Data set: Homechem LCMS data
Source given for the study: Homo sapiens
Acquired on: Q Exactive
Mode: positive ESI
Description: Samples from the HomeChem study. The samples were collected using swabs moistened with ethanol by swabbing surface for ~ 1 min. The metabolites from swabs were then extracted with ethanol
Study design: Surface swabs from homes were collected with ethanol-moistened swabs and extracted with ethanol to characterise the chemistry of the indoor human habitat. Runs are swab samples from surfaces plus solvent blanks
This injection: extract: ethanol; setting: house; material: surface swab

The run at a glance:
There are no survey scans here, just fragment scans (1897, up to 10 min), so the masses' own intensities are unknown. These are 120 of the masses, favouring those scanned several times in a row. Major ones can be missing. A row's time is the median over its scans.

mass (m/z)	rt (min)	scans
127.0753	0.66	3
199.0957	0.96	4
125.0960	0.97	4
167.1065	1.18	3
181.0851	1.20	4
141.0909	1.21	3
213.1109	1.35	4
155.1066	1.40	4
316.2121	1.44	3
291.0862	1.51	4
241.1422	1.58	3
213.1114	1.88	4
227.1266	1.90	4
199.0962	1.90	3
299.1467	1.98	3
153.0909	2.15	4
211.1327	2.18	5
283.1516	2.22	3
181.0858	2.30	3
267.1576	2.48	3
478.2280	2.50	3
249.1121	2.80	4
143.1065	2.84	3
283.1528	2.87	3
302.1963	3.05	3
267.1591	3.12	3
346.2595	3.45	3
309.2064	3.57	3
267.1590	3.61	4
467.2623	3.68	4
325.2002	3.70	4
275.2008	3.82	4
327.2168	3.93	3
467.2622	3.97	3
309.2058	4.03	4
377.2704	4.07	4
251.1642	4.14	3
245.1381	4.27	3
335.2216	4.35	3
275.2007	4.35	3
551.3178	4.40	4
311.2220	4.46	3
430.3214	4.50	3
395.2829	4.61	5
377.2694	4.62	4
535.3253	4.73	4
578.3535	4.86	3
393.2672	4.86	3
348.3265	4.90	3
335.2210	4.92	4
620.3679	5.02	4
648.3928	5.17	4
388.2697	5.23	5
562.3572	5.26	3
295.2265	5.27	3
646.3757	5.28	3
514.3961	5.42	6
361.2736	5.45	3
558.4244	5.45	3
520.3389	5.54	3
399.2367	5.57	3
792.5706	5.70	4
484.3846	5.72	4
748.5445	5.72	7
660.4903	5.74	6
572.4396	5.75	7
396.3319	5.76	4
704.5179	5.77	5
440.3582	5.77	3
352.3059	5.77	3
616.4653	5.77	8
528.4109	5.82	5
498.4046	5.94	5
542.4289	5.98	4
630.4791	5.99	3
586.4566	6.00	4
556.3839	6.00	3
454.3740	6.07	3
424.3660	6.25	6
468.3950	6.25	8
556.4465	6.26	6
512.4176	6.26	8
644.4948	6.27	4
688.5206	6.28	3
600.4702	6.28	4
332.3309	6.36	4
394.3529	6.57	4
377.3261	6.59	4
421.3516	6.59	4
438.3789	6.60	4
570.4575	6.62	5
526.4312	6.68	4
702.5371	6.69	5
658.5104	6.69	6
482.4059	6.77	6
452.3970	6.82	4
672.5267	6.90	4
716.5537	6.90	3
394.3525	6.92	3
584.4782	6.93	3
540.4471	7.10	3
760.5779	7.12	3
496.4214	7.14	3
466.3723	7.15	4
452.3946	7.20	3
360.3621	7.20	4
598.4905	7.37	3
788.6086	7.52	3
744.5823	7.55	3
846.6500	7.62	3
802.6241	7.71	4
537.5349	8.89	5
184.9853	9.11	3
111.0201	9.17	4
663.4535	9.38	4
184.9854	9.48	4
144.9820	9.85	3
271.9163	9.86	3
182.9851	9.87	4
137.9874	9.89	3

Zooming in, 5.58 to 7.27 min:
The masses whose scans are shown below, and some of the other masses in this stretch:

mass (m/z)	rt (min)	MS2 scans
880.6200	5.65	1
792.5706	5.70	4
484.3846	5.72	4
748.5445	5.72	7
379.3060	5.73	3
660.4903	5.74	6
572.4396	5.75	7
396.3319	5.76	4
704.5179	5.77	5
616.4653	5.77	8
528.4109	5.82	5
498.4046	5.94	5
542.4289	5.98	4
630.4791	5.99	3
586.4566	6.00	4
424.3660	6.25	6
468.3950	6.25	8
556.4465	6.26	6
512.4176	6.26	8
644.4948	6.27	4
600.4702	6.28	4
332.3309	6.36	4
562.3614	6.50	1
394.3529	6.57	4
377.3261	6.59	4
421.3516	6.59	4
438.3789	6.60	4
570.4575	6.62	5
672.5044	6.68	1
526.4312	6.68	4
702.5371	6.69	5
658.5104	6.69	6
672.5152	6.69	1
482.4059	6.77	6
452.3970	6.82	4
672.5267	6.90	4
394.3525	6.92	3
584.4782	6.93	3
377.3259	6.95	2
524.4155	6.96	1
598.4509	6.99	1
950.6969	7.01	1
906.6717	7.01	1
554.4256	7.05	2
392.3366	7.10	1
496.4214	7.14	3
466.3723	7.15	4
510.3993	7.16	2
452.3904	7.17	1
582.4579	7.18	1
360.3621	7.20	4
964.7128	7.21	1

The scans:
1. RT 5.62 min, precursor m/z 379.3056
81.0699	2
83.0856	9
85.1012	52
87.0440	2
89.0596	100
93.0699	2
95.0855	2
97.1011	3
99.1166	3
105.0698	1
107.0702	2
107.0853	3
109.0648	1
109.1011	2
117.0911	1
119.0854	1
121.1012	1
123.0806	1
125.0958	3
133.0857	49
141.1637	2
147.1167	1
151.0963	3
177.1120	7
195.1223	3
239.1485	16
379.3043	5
The ion is C20H43O6+. Class: Organooxygen compounds.
Peak formulas, by exact mass:
- 379.3043 C20H43O6+ (precursor)
- 239.1485 C10H23O6+
- 177.1120 C8H17O4+
- 133.0857 C6H13O3+
- 89.0596 C4H9O2+
- 85.1012 C6H13+
- 83.0856 C6H11+

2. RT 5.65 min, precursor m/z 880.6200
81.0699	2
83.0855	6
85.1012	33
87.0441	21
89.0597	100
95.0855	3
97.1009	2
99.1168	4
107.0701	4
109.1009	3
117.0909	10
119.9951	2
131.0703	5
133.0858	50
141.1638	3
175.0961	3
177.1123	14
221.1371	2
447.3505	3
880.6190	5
Ion C42H90NO17+, likely [M+NH4]+ of C42H86O17; structure open. Class: Organooxygen compounds.
Peak formulas, by exact mass:
- 880.6190 C42H90NO17+ (precursor)
- 177.1123 C8H17O4+
- 133.0858 C6H13O3+
- 131.0703 C6H11O3+
- 117.0909 C6H13O2+
- 99.1168 C7H15+
- 89.0597 C4H9O2+
- 87.0441 C4H7O2+
- 85.1012 C6H13+
- 83.0855 C6H11+

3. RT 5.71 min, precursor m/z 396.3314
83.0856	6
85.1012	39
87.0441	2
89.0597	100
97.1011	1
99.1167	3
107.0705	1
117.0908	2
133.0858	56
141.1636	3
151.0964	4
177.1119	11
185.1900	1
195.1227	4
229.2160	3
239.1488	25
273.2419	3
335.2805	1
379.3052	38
[M+NH4]+ of C20H42O6; a weak lead is 2-[2-[2-[2-(2-decoxyethoxy)ethoxy]ethoxy]ethoxy]ethanol, CCCCCCCCCCOCCOCCOCCOCCOCCO or something close to it. Class: Organooxygen compounds.
Peak formulas, by exact mass:
- 379.3052 C20H43O6+
- 239.1488 C10H23O6+
- 195.1227 C8H19O5+
- 177.1119 C8H17O4+
- 151.0964 C6H15O4+
- 133.0858 C6H13O3+
- 89.0597 C4H9O2+
- 85.1012 C6H13+
- 83.0856 C6H11+

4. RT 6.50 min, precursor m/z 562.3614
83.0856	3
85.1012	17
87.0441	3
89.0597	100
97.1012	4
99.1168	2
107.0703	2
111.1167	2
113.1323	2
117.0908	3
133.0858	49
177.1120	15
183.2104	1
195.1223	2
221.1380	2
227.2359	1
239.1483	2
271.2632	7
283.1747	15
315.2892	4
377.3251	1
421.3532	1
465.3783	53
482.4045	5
Ion C25H56NO10S+, likely [M+NH4]+ of C25H52O10S; structure open. Class: Organic sulfuric acids and derivatives.
Possible structures for C25H52O10S [M+NH4]+ (probability):
- CCCCCCCCCCCCCOCCOCCOCCOCCOCCOCCOS(=O)(=O)O: 47%
- something else: 53%
Peak formulas, by exact mass:
- 465.3783 C25H53O7+
- 283.1747 C12H27O7+
- 271.2632 C17H35O2+
- 177.1120 C8H17O4+
- 133.0858 C6H13O3+
- 89.0597 C4H9O2+
- 85.1012 C6H13+

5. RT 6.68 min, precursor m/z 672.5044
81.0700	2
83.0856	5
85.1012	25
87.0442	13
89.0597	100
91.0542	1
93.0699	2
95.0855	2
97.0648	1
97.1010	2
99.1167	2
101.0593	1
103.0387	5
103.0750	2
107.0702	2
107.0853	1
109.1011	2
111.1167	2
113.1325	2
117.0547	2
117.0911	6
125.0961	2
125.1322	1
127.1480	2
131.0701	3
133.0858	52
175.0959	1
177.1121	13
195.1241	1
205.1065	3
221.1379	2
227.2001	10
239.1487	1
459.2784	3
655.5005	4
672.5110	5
Candidate ion formulas, none certain: C37H70NO9+ 0.81. If right, neutral C37H66O9, [M+NH4]+. If C37H70NO9+: assigned ions: 227.2001 C14H27O2+, 117.0911 C6H13O2+, 103.0387 C4H7O3+, 87.0442 C4H7O2+, 85.1012 C6H13+, 83.0856 C6H11+.

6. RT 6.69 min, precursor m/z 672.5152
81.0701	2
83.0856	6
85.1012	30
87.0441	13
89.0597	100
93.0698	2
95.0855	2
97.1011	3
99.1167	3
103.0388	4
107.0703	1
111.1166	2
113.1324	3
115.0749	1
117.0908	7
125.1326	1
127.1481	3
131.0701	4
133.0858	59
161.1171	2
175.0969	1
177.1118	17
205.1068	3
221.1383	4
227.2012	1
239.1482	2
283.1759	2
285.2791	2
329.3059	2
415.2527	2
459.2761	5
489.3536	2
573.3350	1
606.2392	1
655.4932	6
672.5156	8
Low-mass fragments fit 133.0858 C6H13O3+, 117.0908 C6H13O2+, 89.0597 C4H9O2+, 87.0441 C4H7O2+, 85.1012 C6H13+, 83.0856 C6H11+. Possible markers: 133.0858 (polyethylene glycol unit), 89.0597 (polyethylene glycol unit).

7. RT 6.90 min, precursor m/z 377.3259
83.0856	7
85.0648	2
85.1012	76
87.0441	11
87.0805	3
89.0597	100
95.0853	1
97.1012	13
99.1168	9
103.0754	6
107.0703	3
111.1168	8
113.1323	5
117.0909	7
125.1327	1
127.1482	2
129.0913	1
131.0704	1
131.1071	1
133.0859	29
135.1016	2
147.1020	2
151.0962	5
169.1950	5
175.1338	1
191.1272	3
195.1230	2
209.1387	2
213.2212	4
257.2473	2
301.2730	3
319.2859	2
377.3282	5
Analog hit: Laureth-5 | CCCCCCCCCCCCOCCOCCOCCOCCOCCO | [M+H]+ | delta -30.0106 | -CH2O. So [M+H]+ of C21H44O5. The scaffold is a hypothesis.
Peak formulas, by exact mass:
- 377.3282 C21H45O5+ (precursor)
- 209.1387 C9H21O5+
- 195.1230 C8H19O5+
- 169.1950 C12H25+
- 151.0962 C6H15O4+
- 147.1020 C7H15O3+
- 127.1482 C9H19+
- 117.0909 C6H13O2+
- 113.1323 C8H17+
- 111.1168 C8H15+
- 103.0754 C5H11O2+
- 99.1168 C7H15+
- 97.1012 C7H13+
- 87.0805 C5H11O+
- 87.0441 C4H7O2+
- 85.1012 C6H13+
- 83.0856 C6H11+

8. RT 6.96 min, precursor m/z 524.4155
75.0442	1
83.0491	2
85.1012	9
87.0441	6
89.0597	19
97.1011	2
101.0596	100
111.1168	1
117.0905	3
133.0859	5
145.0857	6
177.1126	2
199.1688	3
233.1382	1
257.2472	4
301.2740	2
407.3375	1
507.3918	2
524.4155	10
Tentative composition C27H58NO8+.
Peak formulas, by exact mass:
- 524.4155 C27H58NO8+ (precursor)
- 145.0857 C7H13O3+
- 101.0596 C5H9O2+
- 87.0441 C4H7O2+
- 85.1012 C6H13+

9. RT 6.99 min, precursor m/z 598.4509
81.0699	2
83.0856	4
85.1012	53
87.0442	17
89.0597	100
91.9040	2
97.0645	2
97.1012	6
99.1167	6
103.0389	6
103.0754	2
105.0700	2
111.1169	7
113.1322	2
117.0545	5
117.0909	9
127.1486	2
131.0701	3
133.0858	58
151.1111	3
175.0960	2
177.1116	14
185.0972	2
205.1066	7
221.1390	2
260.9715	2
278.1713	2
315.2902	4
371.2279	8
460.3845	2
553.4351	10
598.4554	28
Ion C30H64NO10+, likely [M+NH4]+ of C30H60O10; structure open. Class: Carboxylic acids and derivatives.
Possible structures for C30H60O10 [M+NH4]+ (probability):
- CCCCCCCCCCCCCC(=O)OCCOCCOCCOCCOCCOCCOCCOCCO: 22%
- something else: 78%
Peak formulas, by exact mass:
- 598.4554 C30H64NO10+ (precursor)
- 371.2279 C16H35O9+
- 315.2902 C19H39O3+
- 205.1066 C9H17O5+
- 177.1116 C8H17O4+
- 133.0858 C6H13O3+
- 117.0909 C6H13O2+
- 117.0545 C5H9O3+
- 111.1169 C8H15+
- 103.0389 C4H7O3+
- 99.1167 C7H15+
- 97.1012 C7H13+
- 89.0597 C4H9O2+
- 87.0442 C4H7O2+
- 85.1012 C6H13+

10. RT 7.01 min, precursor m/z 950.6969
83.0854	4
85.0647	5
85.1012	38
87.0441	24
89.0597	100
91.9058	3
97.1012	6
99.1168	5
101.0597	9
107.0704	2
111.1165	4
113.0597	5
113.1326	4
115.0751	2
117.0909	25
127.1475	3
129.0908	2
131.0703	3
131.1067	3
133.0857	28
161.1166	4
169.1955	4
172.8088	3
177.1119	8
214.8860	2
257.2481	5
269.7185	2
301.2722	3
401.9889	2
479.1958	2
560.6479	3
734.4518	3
Ion C47H100NO17+, likely [M+NH4]+ of C47H96O17; structure open. Class: Organooxygen compounds.
Possible structures for C47H96O17 [M+NH4]+ (probability):
- CCCCCCCCCCCCCCCOCCOCCOCCOCCOCCOCCOCCOCCOCCOCCOCCOCCOCCOCCOCCOCCO: 29%
- something else: 71%
Peak formulas, by exact mass:
- 257.2481 C16H33O2+
- 177.1119 C8H17O4+
- 133.0857 C6H13O3+
- 117.0909 C6H13O2+
- 113.0597 C6H9O2+
- 101.0597 C5H9O2+
- 99.1168 C7H15+
- 97.1012 C7H13+
- 89.0597 C4H9O2+
- 87.0441 C4H7O2+
- 85.1012 C6H13+
- 85.0647 C5H9O+

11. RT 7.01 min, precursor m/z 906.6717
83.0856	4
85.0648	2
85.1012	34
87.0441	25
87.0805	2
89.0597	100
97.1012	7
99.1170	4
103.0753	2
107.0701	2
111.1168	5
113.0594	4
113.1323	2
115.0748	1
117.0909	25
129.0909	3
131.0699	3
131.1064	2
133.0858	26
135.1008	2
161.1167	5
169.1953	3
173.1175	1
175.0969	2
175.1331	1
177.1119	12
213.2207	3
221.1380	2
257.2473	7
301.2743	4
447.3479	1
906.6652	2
Ion C45H96NO16+, likely [M+NH4]+ of C45H92O16; structure open.
Possible structures for C45H92O16 [M+NH4]+ (probability):
- CCCCCCCCCCCCCCCOCCOCCOCCOCCOCCOCCOCCOCCOCCOCCOCCOCCOCCOCCOCCO: 22%
- something else: 78%
Peak formulas, by exact mass:
- 906.6652 C45H96NO16+ (precursor)
- 301.2743 C18H37O3+
- 257.2473 C16H33O2+
- 177.1119 C8H17O4+
- 161.1167 C8H17O3+
- 133.0858 C6H13O3+
- 117.0909 C6H13O2+
- 111.1168 C8H15+
- 99.1170 C7H15+
- 97.1012 C7H13+
- 89.0597 C4H9O2+
- 87.0441 C4H7O2+
- 85.1012 C6H13+

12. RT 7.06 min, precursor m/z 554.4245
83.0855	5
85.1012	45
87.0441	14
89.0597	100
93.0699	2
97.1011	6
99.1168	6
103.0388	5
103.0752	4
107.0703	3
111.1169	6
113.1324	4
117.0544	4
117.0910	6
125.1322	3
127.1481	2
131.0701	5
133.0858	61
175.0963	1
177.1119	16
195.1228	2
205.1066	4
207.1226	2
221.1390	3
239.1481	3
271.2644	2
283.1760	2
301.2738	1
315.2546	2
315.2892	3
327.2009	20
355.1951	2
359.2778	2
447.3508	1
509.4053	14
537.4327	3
Ion C28H60NO9+, likely [M+NH4]+ of C28H56O9; structure open. Class: Carboxylic acids and derivatives.
Possible structures for C28H56O9 [M+NH4]+ (probability):
- CCCCCCCCCCCCCOCCOCCOCCOCCOCCOCCOCCOC=O (in silico): 14%
- something else: 86%
Peak formulas, by exact mass:
- 509.4053 C27H57O8+
- 327.2009 C14H31O8+
- 177.1119 C8H17O4+
- 133.0858 C6H13O3+
- 131.0701 C6H11O3+
- 117.0910 C6H13O2+
- 113.1324 C8H17+
- 111.1169 C8H15+
- 103.0388 C4H7O3+
- 99.1168 C7H15+
- 97.1011 C7H13+
- 89.0597 C4H9O2+
- 87.0441 C4H7O2+
- 85.1012 C6H13+
- 83.0855 C6H11+

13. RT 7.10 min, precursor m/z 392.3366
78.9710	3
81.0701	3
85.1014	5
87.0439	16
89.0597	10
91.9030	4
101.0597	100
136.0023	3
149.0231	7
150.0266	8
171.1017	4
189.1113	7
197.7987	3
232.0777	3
Ion C21H46NO5+, likely [M+NH4]+ of C21H42O5; structure open.
Peak formulas, by exact mass:
- 189.1113 C9H17O4+
- 101.0597 C5H9O2+
- 87.0439 C4H7O2+
- 85.1014 C6H13+

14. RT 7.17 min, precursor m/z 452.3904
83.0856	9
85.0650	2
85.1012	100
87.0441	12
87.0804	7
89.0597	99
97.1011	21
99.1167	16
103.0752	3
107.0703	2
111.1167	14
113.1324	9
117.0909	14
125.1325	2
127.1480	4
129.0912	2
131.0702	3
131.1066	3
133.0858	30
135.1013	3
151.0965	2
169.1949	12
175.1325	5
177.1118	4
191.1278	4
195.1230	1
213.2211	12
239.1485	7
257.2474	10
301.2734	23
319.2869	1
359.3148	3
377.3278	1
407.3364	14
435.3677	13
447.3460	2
Low-mass fragments fit 169.1949 C12H25+, 133.0858 C6H13O3+, 117.0909 C6H13O2+, 113.1324 C8H17+, 111.1167 C8H15+, 99.1167 C7H15+, 97.1011 C7H13+, 89.0597 C4H9O2+, 87.0804 C5H11O+, 87.0441 C4H7O2+, 85.1012 C6H13+, 83.0856 C6H11+. Possible markers: 133.0858 (polyethylene glycol unit), 89.0597 (polyethylene glycol unit).

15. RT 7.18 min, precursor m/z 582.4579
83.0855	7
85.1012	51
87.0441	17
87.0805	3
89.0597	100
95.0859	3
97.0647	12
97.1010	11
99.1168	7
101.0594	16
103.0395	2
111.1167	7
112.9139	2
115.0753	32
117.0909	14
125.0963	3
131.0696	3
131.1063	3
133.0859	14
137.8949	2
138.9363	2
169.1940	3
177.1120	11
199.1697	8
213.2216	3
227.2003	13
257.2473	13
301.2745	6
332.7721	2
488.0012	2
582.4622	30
Ion C30H64NO9+, likely [M+NH4]+ of C30H60O9; structure open.
Possible structures (probability):
- C=COCCOCCOCCOCCOCCOCCOCCOCCOCCCCCCCCCCCC as [M+NH4]+: 9%
- CCCCCCCCCCCCOCCOCCOCCOCCOCCOCCOCCOCCOCCN as [M+H]+: 8%
- CCCCCCCCCCCCOCCOCCOCCOCCOCCOCCOCC1COC(C)(C)O1 as [M+NH4]+ (in silico): 3%
- something else: 80%
Peak formulas, by exact mass:
- 582.4622 C30H64NO9+ (precursor)
- 301.2745 C18H37O3+
- 257.2473 C16H33O2+
- 227.2003 C14H27O2+
- 199.1697 C12H23O2+
- 177.1120 C8H17O4+
- 133.0859 C6H13O3+
- 117.0909 C6H13O2+
- 115.0753 C6H11O2+
- 111.1167 C8H15+
- 101.0594 C5H9O2+
- 99.1168 C7H15+
- 97.1010 C7H13+
- 97.0647 C6H9O+
- 89.0597 C4H9O2+
- 87.0441 C4H7O2+
- 85.1012 C6H13+
- 83.0855 C6H11+

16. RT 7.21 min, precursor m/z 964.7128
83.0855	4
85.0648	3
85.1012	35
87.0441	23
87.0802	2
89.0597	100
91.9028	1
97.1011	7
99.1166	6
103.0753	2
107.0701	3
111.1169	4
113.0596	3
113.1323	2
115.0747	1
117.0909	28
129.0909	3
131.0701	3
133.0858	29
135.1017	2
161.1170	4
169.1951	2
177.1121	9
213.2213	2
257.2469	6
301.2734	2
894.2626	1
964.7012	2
Ion C48H102NO17+, likely [M+NH4]+ of C48H98O17; structure open.
Peak formulas, by exact mass:
- 257.2469 C16H33O2+
- 177.1121 C8H17O4+
- 161.1170 C8H17O3+
- 133.0858 C6H13O3+
- 117.0909 C6H13O2+
- 111.1169 C8H15+
- 99.1166 C7H15+
- 97.1011 C7H13+
- 89.0597 C4H9O2+
- 87.0441 C4H7O2+
- 85.1012 C6H13+

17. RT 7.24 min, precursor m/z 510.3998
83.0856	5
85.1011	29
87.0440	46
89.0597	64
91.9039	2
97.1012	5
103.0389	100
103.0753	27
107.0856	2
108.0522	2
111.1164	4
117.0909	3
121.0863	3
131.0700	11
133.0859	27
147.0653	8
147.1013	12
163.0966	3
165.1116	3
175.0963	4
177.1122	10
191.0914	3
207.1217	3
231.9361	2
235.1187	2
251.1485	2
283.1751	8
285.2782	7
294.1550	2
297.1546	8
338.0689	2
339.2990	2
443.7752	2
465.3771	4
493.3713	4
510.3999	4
Ion C26H56NO8+, likely [M+NH4]+ of C26H52O8; structure open.
Possible structures for C26H52O8 [M+NH4]+ (probability):
- CCCCCCCCCCCCCCOCCOCCOCCOCCOCCOCC(=O)O: 13%
- something else: 87%
Peak formulas, by exact mass:
- 510.3999 C26H56NO8+ (precursor)
- 465.3771 C25H53O7+
- 297.1546 C12H25O8+
- 285.2782 C18H37O2+
- 283.1751 C12H27O7+
- 177.1122 C8H17O4+
- 147.1013 C7H15O3+
- 147.0653 C6H11O4+
- 133.0859 C6H13O3+
- 131.0700 C6H11O3+
- 103.0753 C5H11O2+
- 103.0389 C4H7O3+
- 97.1012 C7H13+
- 89.0597 C4H9O2+
- 87.0440 C4H7O2+
- 85.1011 C6H13+
- 83.0856 C6H11+

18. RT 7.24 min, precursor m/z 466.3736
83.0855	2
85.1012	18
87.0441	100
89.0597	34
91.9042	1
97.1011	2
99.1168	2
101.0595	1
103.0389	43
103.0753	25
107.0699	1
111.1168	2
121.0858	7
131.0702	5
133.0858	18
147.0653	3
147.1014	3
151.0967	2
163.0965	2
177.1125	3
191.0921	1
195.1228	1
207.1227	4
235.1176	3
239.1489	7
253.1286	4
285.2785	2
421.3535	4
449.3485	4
Tentative composition C24H52NO7+.
Possible structures for C24H48O7 [M+NH4]+ (probability):
- CCCCCCCCCCCCCCOCCOCCOCCOCCOCC(=O)O: 31%
- something else: 69%
Peak formulas, by exact mass:
- 449.3485 C24H49O7+
- 253.1286 C10H21O7+
- 239.1489 C10H23O6+
- 207.1227 C9H19O5+
- 131.0702 C6H11O3+
- 121.0858 C5H13O3+
- 103.0753 C5H11O2+
- 103.0389 C4H7O3+
- 87.0441 C4H7O2+
- 85.1012 C6H13+

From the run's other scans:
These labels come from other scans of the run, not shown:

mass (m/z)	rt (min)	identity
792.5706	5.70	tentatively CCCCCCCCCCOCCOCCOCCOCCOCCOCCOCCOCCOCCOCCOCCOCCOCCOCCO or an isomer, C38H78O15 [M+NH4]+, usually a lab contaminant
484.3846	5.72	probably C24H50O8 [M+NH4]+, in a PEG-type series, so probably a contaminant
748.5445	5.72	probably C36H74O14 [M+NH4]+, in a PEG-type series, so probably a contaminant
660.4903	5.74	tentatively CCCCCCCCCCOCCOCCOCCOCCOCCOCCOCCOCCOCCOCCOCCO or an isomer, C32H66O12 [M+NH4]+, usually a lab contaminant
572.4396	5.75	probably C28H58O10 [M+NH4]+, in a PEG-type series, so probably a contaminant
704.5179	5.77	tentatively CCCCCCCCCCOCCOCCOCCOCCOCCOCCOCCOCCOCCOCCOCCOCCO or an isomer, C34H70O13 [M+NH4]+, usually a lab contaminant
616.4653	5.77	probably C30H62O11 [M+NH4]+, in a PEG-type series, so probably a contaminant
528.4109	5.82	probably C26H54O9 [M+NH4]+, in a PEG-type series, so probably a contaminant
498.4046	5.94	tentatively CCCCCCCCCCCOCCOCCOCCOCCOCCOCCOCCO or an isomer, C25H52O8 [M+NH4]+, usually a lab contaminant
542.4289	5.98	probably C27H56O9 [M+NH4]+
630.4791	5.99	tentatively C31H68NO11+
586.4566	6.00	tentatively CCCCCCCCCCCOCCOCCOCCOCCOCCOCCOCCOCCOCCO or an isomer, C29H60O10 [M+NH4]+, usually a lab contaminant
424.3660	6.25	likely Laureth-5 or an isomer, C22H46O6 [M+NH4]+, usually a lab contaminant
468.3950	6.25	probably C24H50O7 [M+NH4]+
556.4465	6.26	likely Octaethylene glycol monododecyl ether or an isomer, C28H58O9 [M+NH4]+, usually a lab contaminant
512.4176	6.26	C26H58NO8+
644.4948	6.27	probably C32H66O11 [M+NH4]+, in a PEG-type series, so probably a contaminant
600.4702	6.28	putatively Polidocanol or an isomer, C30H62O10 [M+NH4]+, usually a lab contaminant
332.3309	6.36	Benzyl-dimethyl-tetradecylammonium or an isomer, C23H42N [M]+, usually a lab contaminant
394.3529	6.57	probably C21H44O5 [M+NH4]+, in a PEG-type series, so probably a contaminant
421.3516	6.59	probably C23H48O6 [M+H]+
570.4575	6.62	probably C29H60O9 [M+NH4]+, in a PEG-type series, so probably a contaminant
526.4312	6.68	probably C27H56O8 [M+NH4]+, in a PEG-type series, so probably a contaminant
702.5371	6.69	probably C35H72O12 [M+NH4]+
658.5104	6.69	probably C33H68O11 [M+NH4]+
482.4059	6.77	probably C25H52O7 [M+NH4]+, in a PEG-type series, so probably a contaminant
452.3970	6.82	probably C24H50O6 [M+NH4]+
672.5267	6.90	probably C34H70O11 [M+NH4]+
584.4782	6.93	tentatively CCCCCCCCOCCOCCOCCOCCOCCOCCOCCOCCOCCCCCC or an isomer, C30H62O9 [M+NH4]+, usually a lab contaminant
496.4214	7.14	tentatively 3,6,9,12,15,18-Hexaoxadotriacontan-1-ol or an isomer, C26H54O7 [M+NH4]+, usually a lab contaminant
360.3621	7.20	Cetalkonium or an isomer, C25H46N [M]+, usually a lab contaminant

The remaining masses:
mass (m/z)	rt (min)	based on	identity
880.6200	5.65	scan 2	probably C42H86O17 [M+NH4]+, in a PEG-type series, so probably a contaminant
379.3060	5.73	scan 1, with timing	probably [M+H]+ of the molecule that gives 396.3319 (C20H42O6), usually a lab contaminant
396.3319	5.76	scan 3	tentatively 2-[2-[2-[2-(2-decoxyethoxy)ethoxy]ethoxy]ethoxy]ethanol or an isomer, C20H42O6 [M+NH4]+, usually a lab contaminant
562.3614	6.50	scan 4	probably C25H52O10S [M+NH4]+, in a PEG-type series, so probably a contaminant
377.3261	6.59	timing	probably [M+H]+ of the molecule that gives 394.3529 (C21H44O5), in a PEG-type series, so probably a contaminant
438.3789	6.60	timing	probably [M+NH4]+ of the molecule that gives 421.3516 (C23H48O6)
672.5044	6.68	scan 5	unknown
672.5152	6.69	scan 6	unknown
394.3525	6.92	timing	probably [M+NH4]+ of the molecule that gives 377.3259 (C21H44O5)
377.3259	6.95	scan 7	probably C21H44O5 [M+H]+
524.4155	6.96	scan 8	tentatively C27H58NO8+
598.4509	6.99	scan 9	probably C30H60O10 [M+NH4]+, in a PEG-type series, so probably a contaminant
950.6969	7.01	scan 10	probably C47H96O17 [M+NH4]+, in a PEG-type series, so probably a contaminant
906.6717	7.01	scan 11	probably C45H92O16 [M+NH4]+, in a PEG-type series, so probably a contaminant
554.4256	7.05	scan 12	probably C28H56O9 [M+NH4]+, in a PEG-type series, so probably a contaminant
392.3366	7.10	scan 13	probably C21H42O5 [M+NH4]+
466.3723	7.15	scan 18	tentatively C24H52NO7+, in a PEG-type series, so probably a contaminant
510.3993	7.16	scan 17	probably C26H52O8 [M+NH4]+, in a PEG-type series, so probably a contaminant
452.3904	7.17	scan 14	unknown
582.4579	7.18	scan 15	probably C30H60O9 [M+NH4]+
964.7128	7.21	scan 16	probably C48H98O17 [M+NH4]+, in a PEG-type series, so probably a contaminant

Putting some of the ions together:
- At 5.76 min, 2 masses probably come from one molecule, tentatively 2-[2-[2-[2-(2-decoxyethoxy)ethoxy]ethoxy]ethoxy]ethanol or an isomer (C20H42O6), usually a lab contaminant: 396.3319 [M+NH4]+ and 379.3060 [M+H]+.
- At 6.57 min, 2 masses probably come from one molecule, C21H44O5, in a PEG-type series, so probably a contaminant: 394.3529 [M+NH4]+ and 377.3261 [M+H]+.
- At 6.59 min, 2 masses probably come from one molecule, C23H48O6: 421.3516 [M+H]+ and 438.3789 [M+NH4]+.
- At 6.95 min, 2 masses probably come from one molecule, C21H44O5: 377.3259 [M+H]+ and 394.3525 [M+NH4]+.